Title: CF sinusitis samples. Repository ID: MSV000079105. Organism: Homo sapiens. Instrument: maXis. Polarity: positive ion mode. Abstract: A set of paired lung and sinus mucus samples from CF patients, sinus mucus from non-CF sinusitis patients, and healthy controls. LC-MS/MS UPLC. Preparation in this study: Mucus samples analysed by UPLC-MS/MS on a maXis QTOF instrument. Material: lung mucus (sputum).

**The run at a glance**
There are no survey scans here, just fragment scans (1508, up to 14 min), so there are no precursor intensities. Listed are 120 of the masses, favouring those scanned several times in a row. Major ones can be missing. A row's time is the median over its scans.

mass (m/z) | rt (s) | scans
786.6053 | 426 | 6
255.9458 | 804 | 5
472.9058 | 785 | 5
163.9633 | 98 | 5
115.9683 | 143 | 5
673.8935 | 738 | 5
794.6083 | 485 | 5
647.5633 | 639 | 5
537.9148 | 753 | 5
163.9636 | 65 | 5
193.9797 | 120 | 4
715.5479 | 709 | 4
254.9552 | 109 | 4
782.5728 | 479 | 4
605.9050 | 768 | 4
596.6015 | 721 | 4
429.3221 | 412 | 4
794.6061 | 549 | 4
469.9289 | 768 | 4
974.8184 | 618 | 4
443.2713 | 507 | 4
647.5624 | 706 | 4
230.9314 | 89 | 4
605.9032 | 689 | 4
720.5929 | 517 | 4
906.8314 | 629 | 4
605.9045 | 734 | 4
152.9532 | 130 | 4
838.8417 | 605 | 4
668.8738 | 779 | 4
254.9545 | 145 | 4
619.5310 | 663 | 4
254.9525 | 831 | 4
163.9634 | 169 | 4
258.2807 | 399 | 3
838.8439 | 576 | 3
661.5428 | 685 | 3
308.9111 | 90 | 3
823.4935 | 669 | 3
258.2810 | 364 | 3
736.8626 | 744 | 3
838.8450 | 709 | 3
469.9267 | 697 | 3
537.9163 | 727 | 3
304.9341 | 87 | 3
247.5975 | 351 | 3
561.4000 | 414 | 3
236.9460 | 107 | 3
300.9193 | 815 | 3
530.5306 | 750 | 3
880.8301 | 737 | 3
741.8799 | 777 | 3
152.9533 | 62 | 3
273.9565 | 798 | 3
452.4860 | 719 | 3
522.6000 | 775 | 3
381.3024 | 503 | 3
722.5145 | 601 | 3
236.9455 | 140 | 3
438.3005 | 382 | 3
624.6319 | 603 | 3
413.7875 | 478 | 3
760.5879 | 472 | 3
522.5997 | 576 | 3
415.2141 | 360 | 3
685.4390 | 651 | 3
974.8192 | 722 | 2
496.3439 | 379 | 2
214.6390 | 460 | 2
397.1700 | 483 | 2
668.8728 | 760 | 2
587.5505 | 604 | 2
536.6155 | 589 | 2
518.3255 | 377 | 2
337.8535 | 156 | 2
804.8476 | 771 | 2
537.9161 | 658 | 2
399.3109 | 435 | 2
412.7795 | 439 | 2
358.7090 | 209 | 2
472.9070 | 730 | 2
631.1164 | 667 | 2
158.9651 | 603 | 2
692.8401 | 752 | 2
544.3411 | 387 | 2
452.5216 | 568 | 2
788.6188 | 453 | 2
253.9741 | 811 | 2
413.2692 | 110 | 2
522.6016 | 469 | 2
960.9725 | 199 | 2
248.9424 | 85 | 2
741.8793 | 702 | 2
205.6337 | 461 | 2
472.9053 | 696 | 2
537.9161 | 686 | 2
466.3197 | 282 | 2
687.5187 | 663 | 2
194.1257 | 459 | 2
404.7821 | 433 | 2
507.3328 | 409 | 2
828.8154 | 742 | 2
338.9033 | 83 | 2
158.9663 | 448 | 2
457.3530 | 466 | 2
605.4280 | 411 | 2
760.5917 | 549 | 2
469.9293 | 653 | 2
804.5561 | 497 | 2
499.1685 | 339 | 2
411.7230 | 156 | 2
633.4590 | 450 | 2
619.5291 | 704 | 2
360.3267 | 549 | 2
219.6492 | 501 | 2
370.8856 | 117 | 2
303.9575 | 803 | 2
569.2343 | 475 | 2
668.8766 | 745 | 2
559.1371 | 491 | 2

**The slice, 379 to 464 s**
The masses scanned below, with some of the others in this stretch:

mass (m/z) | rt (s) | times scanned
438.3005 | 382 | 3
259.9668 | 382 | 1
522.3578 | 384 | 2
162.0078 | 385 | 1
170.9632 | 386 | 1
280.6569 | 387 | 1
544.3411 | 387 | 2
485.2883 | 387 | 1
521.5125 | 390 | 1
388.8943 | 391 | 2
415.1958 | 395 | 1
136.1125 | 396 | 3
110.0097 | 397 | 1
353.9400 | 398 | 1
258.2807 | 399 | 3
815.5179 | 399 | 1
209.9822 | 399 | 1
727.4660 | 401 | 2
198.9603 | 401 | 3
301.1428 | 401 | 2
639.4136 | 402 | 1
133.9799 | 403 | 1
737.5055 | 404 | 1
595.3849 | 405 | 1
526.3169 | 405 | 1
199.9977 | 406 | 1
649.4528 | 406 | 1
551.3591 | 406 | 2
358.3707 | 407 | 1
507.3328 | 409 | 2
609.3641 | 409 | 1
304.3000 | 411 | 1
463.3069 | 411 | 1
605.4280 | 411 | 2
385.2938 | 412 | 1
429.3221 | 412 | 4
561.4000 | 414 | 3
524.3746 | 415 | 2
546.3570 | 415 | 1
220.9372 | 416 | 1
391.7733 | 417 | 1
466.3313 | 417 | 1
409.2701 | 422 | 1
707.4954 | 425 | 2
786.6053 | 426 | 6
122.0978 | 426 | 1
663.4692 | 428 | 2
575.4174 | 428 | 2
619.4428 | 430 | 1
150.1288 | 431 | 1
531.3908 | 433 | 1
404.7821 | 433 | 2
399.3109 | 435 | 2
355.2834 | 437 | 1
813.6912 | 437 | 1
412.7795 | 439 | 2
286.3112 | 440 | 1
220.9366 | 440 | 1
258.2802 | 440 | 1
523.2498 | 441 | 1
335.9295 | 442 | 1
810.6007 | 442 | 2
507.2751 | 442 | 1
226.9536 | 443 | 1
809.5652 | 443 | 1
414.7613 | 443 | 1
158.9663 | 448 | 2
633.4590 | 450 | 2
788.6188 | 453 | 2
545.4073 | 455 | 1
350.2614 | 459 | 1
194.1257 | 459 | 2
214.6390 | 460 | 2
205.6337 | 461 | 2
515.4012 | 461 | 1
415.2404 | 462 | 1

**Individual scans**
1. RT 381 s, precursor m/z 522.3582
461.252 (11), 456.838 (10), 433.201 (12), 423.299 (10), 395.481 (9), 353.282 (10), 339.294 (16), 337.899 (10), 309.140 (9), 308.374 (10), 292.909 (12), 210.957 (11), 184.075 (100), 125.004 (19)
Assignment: Lipid: LPC 18:1 (C26H52NO7P, [M+H]+). Double-bond position and branching are not determined.
Peak formulas, by exact mass: 339.294: C24H37N+• | 353.282: C18H42O4P+ (loss of C8H11NO3)

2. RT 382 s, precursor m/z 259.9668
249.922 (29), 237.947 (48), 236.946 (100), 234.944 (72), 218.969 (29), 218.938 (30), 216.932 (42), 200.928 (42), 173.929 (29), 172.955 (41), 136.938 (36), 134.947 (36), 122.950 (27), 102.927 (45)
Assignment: Likely inorganic or metal-containing ion.

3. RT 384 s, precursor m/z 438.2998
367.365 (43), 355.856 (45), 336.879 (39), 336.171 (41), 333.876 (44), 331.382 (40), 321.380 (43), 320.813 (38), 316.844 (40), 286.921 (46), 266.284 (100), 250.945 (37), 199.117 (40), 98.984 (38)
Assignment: The ion is C21H45NO6P+. This scan alone may not settle the call. Much of the strong signal is not assigned to this ion.

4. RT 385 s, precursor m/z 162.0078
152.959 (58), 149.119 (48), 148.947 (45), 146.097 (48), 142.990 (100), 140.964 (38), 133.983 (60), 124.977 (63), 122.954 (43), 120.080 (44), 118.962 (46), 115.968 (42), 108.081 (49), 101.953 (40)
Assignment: Likely inorganic or metal-containing ion.

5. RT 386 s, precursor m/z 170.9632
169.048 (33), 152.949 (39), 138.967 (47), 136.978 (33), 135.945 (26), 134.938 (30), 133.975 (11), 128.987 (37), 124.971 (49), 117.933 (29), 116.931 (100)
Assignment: Likely inorganic or metal-containing ion.

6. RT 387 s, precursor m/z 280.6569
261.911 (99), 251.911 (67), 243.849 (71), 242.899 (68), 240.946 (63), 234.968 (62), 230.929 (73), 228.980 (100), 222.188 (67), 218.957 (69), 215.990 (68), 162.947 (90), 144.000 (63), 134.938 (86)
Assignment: Likely inorganic or metal-containing ion.

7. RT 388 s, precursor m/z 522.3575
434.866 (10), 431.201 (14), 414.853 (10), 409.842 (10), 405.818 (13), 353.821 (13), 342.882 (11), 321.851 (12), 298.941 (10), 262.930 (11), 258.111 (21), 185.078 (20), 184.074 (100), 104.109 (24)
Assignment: The ion is C26H53NO7P+. This scan alone may not settle the call.

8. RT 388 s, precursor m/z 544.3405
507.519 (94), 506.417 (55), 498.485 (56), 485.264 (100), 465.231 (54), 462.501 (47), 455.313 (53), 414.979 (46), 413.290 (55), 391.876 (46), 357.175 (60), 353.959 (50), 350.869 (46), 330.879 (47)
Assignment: Appears at about the same time as scan 1, and the two masses fit one molecule, C26H52NO7P, as [M+H]+ there and [M+Na]+ here. That would make the ion C26H52NNaO7P+.

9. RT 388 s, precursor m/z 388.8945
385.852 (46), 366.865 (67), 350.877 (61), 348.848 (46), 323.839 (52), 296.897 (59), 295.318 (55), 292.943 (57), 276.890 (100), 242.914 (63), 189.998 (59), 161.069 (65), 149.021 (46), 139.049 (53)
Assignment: Likely inorganic or metal-containing ion.

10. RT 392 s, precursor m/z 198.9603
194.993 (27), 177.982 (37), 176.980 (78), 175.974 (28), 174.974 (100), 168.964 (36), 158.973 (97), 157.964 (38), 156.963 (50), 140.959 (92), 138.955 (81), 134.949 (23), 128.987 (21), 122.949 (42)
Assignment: Likely inorganic or metal-containing ion.

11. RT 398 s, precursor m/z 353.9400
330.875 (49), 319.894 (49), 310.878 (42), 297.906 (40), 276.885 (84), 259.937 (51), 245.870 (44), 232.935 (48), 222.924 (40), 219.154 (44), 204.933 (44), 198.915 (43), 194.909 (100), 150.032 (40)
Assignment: Likely inorganic or metal-containing ion.

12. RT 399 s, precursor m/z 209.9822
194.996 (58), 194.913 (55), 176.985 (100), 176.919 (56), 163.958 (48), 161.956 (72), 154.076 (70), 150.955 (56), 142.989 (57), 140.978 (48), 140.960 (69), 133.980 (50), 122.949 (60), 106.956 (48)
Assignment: Likely inorganic or metal-containing ion.

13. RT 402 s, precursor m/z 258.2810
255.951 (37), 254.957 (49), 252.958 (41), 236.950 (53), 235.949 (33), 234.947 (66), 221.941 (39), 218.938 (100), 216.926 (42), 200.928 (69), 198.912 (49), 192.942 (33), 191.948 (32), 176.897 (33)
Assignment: Best ion formula, uncertain: C16H36NO+. Much of the strong signal is not assigned to this ion.

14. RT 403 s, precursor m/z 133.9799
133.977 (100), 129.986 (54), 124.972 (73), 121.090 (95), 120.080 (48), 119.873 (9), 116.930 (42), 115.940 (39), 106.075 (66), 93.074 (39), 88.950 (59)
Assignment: Likely inorganic or metal-containing ion. This scan alone may not settle the call.

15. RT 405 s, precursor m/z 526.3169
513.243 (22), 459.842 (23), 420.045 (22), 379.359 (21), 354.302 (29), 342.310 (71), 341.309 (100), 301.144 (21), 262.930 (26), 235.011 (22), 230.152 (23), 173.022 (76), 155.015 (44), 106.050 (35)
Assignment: Best ion formula, uncertain: C24H49NO9P+.

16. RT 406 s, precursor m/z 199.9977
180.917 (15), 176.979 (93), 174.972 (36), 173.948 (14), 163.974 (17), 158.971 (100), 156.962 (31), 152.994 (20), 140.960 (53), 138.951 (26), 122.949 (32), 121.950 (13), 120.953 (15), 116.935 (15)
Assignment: Best ion formula, uncertain: C4H11NO2PS2+. Much of the strong signal is not assigned to this ion.

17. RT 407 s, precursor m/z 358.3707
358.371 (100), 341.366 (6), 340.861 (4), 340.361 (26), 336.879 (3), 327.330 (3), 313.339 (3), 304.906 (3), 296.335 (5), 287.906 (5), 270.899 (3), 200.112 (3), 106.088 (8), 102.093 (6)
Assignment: The ion is C22H48NO2+.

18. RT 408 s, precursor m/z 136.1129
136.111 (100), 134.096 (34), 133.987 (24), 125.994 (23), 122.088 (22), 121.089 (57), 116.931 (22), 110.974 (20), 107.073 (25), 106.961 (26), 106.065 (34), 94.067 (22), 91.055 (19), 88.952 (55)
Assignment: Mass differences fit C2H7N to 91.055.

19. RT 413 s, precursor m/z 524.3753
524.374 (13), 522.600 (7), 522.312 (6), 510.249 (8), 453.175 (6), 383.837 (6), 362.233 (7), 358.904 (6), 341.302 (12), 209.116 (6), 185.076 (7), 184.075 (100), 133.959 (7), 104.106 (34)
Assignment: [M+H]+ of LPC 18:0, C26H54NO7P (rule-based lipid annotation). Branching and the place of the chain on the backbone are not determined.
Peak formulas, by exact mass: 184.075: C5H15NO4P+ | 524.374: C26H55NO7P+ (precursor)

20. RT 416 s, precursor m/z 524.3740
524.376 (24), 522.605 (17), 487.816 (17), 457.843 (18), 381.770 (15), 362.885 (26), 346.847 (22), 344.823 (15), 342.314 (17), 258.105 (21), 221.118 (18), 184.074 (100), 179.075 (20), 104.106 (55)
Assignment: lysophosphatidylcholine; LPC 18:0; C26H54NO7P; [M+H]+.
Peak formulas, by exact mass: 184.074: C5H15NO4P+ | 221.118: C13H17O3+ | 524.376: C26H55NO7P+ (precursor)

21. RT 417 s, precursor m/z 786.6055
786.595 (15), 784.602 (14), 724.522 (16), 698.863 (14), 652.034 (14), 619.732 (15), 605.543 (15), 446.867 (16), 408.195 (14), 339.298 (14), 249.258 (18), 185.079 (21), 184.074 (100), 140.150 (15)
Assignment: Level 3: PC 36:2 | C44H84NO8P | [M+H]+. Sum composition; the individual chains are not resolved.
Peak formulas, by exact mass: 184.074: C5H15NO4P+ | 249.258: C18H33+ | 408.195: C21H31NO5P+

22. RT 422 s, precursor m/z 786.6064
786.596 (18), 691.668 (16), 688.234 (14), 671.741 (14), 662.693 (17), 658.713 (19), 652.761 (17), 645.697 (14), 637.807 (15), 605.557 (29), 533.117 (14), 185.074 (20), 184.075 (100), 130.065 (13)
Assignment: Level 3: PC 36:2 | C44H84NO8P | [M+H]+. Sum composition; the individual chains are not resolved.
Peak formulas, by exact mass: 130.065: C9H8N+ | 184.075: C5H15NO4P+ | 605.557: C42H71NO+• | 786.596: C44H85NO8P+ (precursor)

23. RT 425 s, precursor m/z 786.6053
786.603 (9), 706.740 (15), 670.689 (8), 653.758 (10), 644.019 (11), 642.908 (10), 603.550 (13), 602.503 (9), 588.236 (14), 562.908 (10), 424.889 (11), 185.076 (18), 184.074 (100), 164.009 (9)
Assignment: PC 36:2, C44H84NO8P, [M+H]+; phosphatidylcholine by its class-specific fragments. Sum composition; the individual chains are not resolved.
Peak formulas, by exact mass: 184.074: C5H15NO4P+ | 786.603: C44H85NO8P+ (precursor)

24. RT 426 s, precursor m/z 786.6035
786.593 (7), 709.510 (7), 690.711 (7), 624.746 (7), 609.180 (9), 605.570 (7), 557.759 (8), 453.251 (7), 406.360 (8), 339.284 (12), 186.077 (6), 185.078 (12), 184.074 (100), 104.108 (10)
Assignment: PC 36:2, C44H84NO8P, [M+H]+; phosphatidylcholine by its class-specific fragments. Sum composition; the individual chains are not resolved.
Peak formulas, by exact mass: 104.108: C5H14NO+ | 184.074: C5H15NO4P+ | 186.077: C8H12NO4+ | 605.570: C43H73O+

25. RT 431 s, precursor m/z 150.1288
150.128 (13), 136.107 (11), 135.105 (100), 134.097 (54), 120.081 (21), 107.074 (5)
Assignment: The ion is C10H16N+. Likely class: Pyridines and derivatives.
Peak formulas, by exact mass: 120.081: C8H10N+ (loss of C2H6) | 134.097: C9H12N+ (loss of CH4) | 135.105: C9H13N+• | 150.128: C10H16N+ (precursor)

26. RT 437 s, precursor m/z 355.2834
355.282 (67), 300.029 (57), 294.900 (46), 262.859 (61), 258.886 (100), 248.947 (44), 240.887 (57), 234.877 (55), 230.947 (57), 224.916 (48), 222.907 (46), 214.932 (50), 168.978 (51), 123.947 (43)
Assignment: No confident match or formula.

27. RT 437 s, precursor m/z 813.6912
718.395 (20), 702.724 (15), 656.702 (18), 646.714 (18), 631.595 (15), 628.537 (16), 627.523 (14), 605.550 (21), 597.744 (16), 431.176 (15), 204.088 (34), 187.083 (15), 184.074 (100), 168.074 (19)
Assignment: Best ion formula, uncertain: C47H94N2O6P+.

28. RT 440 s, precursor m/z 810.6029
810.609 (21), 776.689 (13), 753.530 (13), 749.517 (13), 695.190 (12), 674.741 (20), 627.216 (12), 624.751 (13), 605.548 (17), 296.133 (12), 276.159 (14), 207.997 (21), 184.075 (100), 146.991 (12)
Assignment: The ion is C44H86NNaO8P+. Likely class: Glycerophospholipids. This ion alone may not settle the call.
Peak formulas, by exact mass: 276.159: C14H23NNaO3+ | 810.609: C44H86NNaO8P+ (precursor)

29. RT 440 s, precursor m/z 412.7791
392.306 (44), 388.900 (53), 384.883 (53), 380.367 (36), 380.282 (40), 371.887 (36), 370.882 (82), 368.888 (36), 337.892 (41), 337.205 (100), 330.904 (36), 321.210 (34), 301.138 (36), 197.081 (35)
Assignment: Unassigned.

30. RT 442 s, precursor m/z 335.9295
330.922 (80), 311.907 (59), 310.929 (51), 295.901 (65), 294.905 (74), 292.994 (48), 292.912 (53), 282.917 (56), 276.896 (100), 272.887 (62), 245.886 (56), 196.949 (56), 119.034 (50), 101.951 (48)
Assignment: Likely inorganic or metal-containing ion.

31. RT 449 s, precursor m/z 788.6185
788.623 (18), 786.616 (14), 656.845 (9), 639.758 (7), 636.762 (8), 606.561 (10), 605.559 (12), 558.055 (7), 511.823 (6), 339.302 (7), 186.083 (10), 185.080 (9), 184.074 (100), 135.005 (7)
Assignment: PC 36:1, C44H86NO8P, [M+H]+; phosphatidylcholine by its class-specific fragments. Only the total of carbons and double bonds is known.
Peak formulas, by exact mass: 184.074: C5H15NO4P+ | 605.559: C42H71NO+•

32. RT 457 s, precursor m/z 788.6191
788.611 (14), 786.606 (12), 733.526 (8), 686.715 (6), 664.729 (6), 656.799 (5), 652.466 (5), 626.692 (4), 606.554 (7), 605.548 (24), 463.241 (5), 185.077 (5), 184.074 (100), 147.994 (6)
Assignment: PC 36:1, C44H86NO8P, [M+H]+; phosphatidylcholine by its class-specific fragments. Only the total of carbons and double bonds is known.
Peak formulas, by exact mass: 184.074: C5H15NO4P+

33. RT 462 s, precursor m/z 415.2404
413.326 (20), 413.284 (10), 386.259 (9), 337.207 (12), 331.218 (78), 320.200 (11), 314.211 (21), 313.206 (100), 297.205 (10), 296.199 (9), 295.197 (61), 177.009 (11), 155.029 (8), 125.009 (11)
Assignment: Tentative formulas, best first: C19H35N4O4S+, score 0.08.

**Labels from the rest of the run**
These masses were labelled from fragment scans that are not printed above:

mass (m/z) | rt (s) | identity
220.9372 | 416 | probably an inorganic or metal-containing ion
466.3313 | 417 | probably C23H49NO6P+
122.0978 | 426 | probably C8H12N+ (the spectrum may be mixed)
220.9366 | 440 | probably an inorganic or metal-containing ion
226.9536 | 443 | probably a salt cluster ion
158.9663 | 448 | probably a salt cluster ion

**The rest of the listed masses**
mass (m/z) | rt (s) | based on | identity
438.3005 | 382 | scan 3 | probably C21H45NO6P+ (the spectrum may be mixed)
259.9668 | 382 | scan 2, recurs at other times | probably an inorganic or metal-containing ion (perhaps background, or a peak's tail)
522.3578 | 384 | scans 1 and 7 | LPC 18:1, C26H52NO7P [M+H]+
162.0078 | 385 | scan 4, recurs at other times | probably an inorganic or metal-containing ion (perhaps background, or a peak's tail)
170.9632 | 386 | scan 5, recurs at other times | probably an inorganic or metal-containing ion (perhaps background, or a peak's tail)
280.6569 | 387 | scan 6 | probably an inorganic or metal-containing ion
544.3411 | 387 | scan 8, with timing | probably [M+Na]+ of the molecule that gives 522.3578 (LPC 18:1)
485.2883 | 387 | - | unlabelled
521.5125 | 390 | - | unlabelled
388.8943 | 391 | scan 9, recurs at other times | probably an inorganic or metal-containing ion (perhaps background, or a peak's tail)
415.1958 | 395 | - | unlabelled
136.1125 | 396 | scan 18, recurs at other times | unlabelled (perhaps background, or a peak's tail)
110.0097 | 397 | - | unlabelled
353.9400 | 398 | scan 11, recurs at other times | probably an inorganic or metal-containing ion (perhaps background, or a peak's tail)
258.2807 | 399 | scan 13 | tentatively C16H36NO+ (the spectrum may be mixed)
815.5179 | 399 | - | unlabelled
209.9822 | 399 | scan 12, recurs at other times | probably an inorganic or metal-containing ion (perhaps background, or a peak's tail)
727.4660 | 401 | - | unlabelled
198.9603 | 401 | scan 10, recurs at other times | probably an inorganic or metal-containing ion (perhaps background, or a peak's tail)
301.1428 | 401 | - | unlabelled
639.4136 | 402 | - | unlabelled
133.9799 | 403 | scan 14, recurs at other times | probably an inorganic or metal-containing ion (perhaps background, or a peak's tail)
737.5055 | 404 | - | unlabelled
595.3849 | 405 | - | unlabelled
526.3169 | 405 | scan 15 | tentatively C24H49NO9P+
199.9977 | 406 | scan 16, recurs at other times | tentatively C4H11NO2PS2+ (the spectrum may be mixed) (perhaps background, or a peak's tail)
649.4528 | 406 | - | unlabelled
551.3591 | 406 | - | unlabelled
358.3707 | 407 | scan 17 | probably C22H48NO2+
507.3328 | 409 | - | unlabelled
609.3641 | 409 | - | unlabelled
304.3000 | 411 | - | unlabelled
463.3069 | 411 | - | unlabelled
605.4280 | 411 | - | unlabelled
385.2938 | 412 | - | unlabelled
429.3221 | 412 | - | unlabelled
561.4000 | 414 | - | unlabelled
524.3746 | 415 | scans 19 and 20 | LPC 18:0, C26H54NO7P [M+H]+
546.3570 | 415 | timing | probably [M+Na]+ of the molecule that gives 524.3746 (LPC 18:0)
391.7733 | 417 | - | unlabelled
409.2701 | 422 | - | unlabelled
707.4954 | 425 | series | likely a PEG-type polymer or detergent, in a series with steps of C2H4O
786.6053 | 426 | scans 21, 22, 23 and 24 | PC 36:2, C44H84NO8P [M+H]+
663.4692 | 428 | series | likely a PEG-type polymer or detergent, in a series with steps of C2H4O
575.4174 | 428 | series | likely a PEG-type polymer or detergent, in a series with steps of C2H4O
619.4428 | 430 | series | likely a PEG-type polymer or detergent, in a series with steps of C2H4O
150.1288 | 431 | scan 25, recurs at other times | C10H16N+ (perhaps background, or a peak's tail)
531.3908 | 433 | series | likely a PEG-type polymer or detergent, in a series with steps of C2H4O
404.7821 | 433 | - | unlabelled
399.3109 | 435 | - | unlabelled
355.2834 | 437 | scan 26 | unlabelled
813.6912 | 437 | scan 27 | tentatively C47H94N2O6P+
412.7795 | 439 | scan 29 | unlabelled
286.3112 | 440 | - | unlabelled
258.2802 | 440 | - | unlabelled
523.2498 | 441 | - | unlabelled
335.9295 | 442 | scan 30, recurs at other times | probably an inorganic or metal-containing ion (perhaps background, or a peak's tail)
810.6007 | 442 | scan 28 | probably C44H86NNaO8P+
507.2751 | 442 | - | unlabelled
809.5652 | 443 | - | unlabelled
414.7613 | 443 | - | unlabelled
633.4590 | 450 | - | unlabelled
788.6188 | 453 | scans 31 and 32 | PC 36:1, C44H86NO8P [M+H]+
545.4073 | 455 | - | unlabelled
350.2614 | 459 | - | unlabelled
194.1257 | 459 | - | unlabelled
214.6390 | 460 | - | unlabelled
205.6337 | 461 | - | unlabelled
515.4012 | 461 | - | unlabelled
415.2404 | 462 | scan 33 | unlabelled

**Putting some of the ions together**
- At 384 s, 2 masses probably come from one molecule, LPC 18:1 (C26H52NO7P): 522.3578 [M+H]+ and 544.3411 [M+Na]+.
- At 415 s, 2 masses probably come from one molecule, LPC 18:0 (C26H54NO7P): 524.3746 [M+H]+ and 546.3570 [M+Na]+.